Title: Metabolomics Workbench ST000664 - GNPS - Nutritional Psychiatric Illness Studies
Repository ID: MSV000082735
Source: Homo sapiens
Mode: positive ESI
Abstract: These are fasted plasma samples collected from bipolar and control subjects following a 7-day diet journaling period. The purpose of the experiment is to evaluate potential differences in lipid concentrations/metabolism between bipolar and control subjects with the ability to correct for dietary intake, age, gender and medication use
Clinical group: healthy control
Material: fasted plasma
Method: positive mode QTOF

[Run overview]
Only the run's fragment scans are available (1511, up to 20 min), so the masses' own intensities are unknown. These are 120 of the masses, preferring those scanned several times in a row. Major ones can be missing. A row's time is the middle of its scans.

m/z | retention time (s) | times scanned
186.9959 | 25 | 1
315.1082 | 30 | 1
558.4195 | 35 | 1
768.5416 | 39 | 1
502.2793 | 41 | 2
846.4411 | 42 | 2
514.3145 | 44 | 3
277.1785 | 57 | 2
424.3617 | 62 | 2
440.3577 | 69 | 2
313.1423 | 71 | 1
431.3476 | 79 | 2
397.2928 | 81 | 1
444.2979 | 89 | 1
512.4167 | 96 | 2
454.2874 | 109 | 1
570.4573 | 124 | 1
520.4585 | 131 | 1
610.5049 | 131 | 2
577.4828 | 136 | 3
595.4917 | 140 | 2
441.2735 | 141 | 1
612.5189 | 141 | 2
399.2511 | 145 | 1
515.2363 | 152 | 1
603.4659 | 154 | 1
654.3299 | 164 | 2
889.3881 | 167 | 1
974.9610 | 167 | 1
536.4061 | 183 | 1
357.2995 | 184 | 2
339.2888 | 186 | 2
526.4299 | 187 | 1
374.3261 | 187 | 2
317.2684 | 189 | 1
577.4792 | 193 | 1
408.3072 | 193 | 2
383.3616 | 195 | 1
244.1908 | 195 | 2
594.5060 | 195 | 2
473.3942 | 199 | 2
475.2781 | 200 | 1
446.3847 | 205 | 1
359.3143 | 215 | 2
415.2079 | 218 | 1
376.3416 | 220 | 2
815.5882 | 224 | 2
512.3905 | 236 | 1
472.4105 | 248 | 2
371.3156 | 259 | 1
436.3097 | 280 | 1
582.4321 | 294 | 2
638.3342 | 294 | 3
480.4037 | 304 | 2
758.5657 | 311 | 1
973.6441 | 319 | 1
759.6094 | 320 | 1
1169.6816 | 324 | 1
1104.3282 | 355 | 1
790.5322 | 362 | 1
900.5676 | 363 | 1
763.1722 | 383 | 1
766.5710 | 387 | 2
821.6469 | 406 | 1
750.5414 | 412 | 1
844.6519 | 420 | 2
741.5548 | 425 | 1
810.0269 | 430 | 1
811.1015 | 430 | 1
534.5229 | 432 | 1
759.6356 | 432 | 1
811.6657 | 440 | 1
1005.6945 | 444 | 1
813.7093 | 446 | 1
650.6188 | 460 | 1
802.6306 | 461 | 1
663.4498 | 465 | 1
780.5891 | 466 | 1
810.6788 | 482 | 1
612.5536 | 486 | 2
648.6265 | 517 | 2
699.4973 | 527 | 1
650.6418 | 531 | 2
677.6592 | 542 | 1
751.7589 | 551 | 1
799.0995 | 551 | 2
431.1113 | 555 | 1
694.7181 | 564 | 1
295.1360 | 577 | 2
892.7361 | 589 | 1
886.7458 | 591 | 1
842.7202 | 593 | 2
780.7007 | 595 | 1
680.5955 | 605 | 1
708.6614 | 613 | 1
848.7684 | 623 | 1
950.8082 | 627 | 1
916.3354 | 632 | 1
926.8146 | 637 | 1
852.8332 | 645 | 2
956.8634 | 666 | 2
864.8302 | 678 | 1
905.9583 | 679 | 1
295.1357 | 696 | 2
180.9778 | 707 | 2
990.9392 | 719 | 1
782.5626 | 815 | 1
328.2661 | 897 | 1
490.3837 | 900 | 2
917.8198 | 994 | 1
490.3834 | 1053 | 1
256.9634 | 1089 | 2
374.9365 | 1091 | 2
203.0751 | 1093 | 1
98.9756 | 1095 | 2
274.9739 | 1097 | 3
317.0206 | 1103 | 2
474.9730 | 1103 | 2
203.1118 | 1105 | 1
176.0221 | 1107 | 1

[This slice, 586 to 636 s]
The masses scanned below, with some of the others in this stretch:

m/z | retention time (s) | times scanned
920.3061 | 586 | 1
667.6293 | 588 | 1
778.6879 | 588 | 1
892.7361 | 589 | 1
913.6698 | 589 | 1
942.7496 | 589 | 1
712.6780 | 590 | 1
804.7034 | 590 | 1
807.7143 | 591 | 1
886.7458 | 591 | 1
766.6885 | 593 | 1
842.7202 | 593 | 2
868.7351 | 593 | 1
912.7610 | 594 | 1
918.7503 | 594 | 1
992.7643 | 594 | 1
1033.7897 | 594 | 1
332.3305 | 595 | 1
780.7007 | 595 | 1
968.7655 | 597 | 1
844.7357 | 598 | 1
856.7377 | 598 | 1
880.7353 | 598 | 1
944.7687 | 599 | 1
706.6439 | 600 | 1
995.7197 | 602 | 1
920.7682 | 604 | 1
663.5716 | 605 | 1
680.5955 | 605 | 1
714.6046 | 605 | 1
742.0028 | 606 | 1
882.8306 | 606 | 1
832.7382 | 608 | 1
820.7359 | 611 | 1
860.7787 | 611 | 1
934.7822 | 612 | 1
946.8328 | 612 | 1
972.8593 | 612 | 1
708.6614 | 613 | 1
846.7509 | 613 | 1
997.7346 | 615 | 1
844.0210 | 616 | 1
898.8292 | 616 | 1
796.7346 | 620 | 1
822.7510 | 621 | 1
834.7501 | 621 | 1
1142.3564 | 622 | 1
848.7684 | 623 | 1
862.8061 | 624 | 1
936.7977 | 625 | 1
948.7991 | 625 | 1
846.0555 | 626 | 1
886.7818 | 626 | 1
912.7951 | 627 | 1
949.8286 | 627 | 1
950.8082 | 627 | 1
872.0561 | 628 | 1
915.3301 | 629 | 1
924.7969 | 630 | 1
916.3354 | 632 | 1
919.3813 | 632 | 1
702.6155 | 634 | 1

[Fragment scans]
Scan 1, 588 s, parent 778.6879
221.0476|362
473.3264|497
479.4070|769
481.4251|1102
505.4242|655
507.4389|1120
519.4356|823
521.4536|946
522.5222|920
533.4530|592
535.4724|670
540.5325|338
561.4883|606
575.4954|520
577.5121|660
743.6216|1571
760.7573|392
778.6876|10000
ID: Peaks explained: 535.4724 C34H63O4+, 522.5222 C34H68NO2+, 507.4389 C32H59O4+, 481.4251 C30H57O4+. Formula only (level 4): ion C48H92NO6+; adduct uncertain.

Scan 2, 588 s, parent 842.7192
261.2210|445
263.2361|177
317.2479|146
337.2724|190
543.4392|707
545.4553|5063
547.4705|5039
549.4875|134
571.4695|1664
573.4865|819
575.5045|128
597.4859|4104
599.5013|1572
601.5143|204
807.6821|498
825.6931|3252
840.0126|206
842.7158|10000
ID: Assigned product ions: 547.4705 C35H63O4+, 545.4553 C35H61O4+. Lipid: TG 50:5 (C53H92O6, [M+NH4]+). Sum composition; the individual chains are not resolved.

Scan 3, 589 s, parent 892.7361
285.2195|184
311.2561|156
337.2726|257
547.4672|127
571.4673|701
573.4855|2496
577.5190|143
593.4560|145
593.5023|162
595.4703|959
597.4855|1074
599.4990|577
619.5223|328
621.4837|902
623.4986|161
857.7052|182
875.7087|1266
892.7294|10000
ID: Lipid: TG 54:8 (C57H94O6, [M+NH4]+). Only the total of carbons and double bonds is known.

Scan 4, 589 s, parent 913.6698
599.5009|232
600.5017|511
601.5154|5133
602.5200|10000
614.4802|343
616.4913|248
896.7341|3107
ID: Appears at about the same time as scan 3, and together they fit one molecule, C57H94O6, as [M+NH4]+ there and [M+K]+ here. So this ion is probably C57H94KO6+.

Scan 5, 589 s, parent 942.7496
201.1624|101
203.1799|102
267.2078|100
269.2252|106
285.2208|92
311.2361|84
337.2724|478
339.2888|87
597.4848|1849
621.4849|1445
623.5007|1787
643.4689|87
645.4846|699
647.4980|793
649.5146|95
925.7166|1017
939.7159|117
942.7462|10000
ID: The ion is best explained as C61H100NO6+.

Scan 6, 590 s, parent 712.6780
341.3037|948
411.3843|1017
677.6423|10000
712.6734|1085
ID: Likely formula C44H86O5 ([M+NH4]+, ion C44H90NO5+). (p = 1.00)

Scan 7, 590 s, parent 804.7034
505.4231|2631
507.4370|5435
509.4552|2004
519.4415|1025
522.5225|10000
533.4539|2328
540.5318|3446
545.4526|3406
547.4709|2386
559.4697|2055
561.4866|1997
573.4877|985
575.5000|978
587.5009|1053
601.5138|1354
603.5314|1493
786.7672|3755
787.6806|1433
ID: Ion formula C50H94NO6+; adduct and structure open. (p = 0.98)

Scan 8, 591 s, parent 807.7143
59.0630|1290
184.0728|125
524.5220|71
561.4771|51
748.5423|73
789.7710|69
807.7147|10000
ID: Best ion formula, uncertain: C49H95N2O6+. This ion alone may not settle the call.

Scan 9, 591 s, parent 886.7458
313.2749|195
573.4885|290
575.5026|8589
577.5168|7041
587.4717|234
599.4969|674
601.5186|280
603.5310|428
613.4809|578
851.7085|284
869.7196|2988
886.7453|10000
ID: Best ion formula, uncertain: C55H100NO7+.

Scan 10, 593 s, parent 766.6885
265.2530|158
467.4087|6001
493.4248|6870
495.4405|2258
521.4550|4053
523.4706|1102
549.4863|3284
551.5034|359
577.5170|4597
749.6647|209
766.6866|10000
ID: Fragment formulas: 577.5170 C37H69O4+, 493.4248 C31H57O4+, 467.4087 C29H55O4+. Lipid: TG 44:1 (C47H88O6, [M+NH4]+).

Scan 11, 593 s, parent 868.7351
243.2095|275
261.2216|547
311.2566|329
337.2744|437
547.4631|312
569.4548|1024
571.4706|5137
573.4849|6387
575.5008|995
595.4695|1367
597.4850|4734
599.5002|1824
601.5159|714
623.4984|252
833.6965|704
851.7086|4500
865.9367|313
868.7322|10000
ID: triacylglycerol; TG 52:6; C55H94O6; [M+NH4]+.

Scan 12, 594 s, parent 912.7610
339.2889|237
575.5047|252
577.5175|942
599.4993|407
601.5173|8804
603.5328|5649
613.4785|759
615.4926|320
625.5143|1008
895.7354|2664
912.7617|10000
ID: Precursor loses NH3 to 895.7354. Fragment formulas: 603.5328 C39H71O4+, 601.5173 C39H69O4+. Best ion formula, uncertain: C57H102NO7+.

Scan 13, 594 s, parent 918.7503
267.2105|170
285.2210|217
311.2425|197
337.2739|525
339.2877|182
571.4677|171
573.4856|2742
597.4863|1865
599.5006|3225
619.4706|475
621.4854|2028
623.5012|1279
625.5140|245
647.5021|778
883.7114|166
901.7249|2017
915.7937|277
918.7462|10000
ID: Assigned product ions: 901.7249 C59H97O6+, 647.5021 C43H67O4+, 623.5012 C41H67O4+, 621.4854 C41H65O4+, 597.4863 C39H65O4+, 573.4856 C37H65O4+. triacylglycerol; TG 56:9; C59H96O6; [M+NH4]+.

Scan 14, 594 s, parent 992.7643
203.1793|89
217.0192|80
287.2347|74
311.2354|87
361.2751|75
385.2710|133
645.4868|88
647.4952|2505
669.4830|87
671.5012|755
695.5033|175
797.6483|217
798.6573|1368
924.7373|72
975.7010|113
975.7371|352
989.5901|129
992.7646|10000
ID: Formula: undetermined. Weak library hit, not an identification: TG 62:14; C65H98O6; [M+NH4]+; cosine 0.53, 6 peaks.

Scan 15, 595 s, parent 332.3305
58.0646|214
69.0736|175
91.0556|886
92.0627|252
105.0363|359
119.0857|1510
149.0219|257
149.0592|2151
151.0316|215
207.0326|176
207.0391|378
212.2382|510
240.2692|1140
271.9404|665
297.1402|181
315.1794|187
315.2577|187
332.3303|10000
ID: Ion formula C23H42N+; adduct and structure open.

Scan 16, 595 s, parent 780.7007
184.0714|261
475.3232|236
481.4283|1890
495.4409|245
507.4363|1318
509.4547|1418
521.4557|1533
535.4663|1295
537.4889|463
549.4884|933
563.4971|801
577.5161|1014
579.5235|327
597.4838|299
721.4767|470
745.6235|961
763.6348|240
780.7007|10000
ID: Peaks explained: 521.4557 C33H61O4+, 481.4283 C30H57O4+. [M+NH4]+ of TG 45:1, C48H90O6 (rule-based lipid annotation). Only the total of carbons and double bonds is known.

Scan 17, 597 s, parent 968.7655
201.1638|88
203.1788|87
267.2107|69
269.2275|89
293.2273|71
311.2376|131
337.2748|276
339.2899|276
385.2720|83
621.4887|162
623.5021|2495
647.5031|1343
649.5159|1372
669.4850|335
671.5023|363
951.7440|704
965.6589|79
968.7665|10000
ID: triacylglycerol; TG 60:12; C63H98O6; [M+NH4]+.

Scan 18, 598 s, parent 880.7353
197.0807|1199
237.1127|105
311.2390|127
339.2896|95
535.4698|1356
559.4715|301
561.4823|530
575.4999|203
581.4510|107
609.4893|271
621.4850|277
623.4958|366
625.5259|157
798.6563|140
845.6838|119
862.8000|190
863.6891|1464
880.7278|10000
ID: Peaks explained: 621.4850 C41H65O4+, 609.4893 C40H65O4+, 559.4715 C36H63O4+, 535.4698 C34H63O4+, 311.2390 C22H31O+, 197.0807 C10H13O4+. Level 4: C56H98NO6+.

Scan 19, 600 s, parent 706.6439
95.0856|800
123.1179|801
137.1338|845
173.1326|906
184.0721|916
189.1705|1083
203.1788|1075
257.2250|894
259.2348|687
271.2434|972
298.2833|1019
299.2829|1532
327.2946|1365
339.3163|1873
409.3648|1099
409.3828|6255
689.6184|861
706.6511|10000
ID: Precursor loses NH3 to 689.6184. Best ion formula, uncertain: C48H84NO2+. A better scan would help confirm this. (p = 0.90)

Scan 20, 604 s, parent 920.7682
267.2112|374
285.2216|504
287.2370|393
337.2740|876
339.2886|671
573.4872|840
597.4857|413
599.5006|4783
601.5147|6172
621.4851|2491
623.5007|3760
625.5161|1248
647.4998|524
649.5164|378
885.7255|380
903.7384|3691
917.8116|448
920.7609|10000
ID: The ion is best explained as C59H102NO6+.

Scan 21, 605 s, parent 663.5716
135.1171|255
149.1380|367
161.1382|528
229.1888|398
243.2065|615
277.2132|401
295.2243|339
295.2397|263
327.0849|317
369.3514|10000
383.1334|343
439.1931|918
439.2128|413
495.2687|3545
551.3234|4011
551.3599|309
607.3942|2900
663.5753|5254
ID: Best ion formula, uncertain: C45H75O3+. This ion alone may not settle the call.

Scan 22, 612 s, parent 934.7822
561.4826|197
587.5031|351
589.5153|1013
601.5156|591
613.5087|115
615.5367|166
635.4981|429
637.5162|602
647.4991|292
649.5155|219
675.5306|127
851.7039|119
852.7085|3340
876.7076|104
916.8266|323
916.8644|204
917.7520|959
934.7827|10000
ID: Assigned product ions: 852.7085 C54H94NO6+, 615.5367 C40H71O4+, 587.5031 C38H67O4+. Ion formula C60H104NO6+; adduct and structure open. (p = 0.99)

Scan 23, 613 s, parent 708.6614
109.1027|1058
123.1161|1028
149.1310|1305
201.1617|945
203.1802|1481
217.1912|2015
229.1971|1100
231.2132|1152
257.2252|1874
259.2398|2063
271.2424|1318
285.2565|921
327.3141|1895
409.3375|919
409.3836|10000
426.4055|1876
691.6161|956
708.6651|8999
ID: Formula: undetermined. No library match.

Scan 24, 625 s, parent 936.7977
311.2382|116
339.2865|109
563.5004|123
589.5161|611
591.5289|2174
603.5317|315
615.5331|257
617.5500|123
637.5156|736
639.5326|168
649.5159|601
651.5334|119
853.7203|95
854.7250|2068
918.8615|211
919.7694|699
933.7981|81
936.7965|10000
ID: Ion formula C60H106NO6+; adduct and structure open. A better scan would help confirm this.

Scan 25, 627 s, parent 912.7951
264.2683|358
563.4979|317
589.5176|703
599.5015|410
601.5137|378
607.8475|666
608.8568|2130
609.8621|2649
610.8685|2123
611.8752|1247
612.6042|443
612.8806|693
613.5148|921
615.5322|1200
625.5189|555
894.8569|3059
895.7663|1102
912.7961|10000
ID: Level 4: C58H106NO6+.

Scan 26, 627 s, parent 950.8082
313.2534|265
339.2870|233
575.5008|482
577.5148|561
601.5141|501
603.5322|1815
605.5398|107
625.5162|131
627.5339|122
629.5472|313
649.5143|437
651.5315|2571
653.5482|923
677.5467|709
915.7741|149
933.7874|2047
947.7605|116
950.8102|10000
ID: Peaks explained: 933.7874 C61H105O6+, 627.5339 C41H71O4+, 603.5322 C39H71O4+. [M+NH4]+ of C61H104O6. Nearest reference: TG 58:7; the fit is partial.

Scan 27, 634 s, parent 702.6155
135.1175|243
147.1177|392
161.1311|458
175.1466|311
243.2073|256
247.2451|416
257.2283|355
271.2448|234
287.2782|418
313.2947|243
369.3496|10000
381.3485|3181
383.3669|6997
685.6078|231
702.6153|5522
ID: CE 21:5, C48H76O2, [M+NH4]+; cholesteryl ester by its class-specific fragments.

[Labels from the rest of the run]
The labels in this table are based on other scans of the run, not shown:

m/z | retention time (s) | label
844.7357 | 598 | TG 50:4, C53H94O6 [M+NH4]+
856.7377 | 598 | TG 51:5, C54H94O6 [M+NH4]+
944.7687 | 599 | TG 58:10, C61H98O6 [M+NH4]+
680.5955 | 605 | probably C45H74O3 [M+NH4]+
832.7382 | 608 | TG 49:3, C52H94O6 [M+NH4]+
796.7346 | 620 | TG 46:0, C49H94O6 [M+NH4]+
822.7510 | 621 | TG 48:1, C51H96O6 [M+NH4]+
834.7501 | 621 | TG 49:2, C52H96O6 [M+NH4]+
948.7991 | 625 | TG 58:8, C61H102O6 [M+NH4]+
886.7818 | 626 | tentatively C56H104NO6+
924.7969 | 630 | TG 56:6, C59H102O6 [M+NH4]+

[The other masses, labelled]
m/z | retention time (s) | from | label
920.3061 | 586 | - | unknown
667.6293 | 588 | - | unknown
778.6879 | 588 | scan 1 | C48H92NO6+
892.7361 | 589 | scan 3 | TG 54:8, C57H94O6 [M+NH4]+
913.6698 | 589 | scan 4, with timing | probably [M+K]+ of the molecule that gives 892.7361 (TG 54:8)
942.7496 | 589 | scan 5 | C61H100NO6+
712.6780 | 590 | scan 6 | probably C44H86O5 [M+NH4]+
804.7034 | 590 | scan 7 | C50H94NO6+
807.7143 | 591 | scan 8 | tentatively C49H95N2O6+
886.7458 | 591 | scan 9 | tentatively C55H100NO7+
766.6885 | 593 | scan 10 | TG 44:1, C47H88O6 [M+NH4]+
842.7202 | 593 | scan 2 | TG 50:5, C53H92O6 [M+NH4]+
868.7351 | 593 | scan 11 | TG 52:6, C55H94O6 [M+NH4]+
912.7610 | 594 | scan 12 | tentatively C57H102NO7+
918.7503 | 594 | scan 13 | TG 56:9, C59H96O6 [M+NH4]+
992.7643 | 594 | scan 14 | unknown
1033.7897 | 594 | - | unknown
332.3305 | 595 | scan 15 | probably C23H42N+
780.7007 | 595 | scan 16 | TG 45:1, C48H90O6 [M+NH4]+
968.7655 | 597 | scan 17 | TG 60:12, C63H98O6 [M+NH4]+
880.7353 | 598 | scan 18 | C56H98NO6+
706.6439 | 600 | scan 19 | tentatively C48H84NO2+
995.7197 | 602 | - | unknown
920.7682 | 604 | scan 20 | C59H102NO6+
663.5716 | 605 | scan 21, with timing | probably [M+H]+ of the molecule that gives 680.5955 (C45H74O3)
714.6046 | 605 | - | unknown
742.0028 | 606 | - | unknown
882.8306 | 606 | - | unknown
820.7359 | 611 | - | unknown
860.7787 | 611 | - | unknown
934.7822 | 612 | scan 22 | C60H104NO6+
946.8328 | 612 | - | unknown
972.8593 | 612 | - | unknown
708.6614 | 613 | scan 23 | unknown
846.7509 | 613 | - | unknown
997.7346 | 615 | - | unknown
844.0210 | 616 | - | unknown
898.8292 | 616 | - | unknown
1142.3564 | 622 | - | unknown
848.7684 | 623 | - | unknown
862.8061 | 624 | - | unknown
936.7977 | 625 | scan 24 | probably C60H106NO6+
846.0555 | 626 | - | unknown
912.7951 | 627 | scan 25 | C58H106NO6+
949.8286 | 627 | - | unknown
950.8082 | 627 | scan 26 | tentatively TG 58:7 or an isomer, C61H104O6 [M+NH4]+
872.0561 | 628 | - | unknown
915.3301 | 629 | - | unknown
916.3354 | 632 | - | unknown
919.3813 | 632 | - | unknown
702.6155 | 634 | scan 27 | CE 21:5, C48H76O2 [M+NH4]+

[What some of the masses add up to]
- At 589 s, 2 masses probably come from one molecule, TG 54:8 (C57H94O6): 892.7361 [M+NH4]+ and 913.6698 [M+K]+.
- At 605 s, 2 masses probably come from one molecule, C45H74O3: 680.5955 [M+NH4]+ and 663.5716 [M+H]+.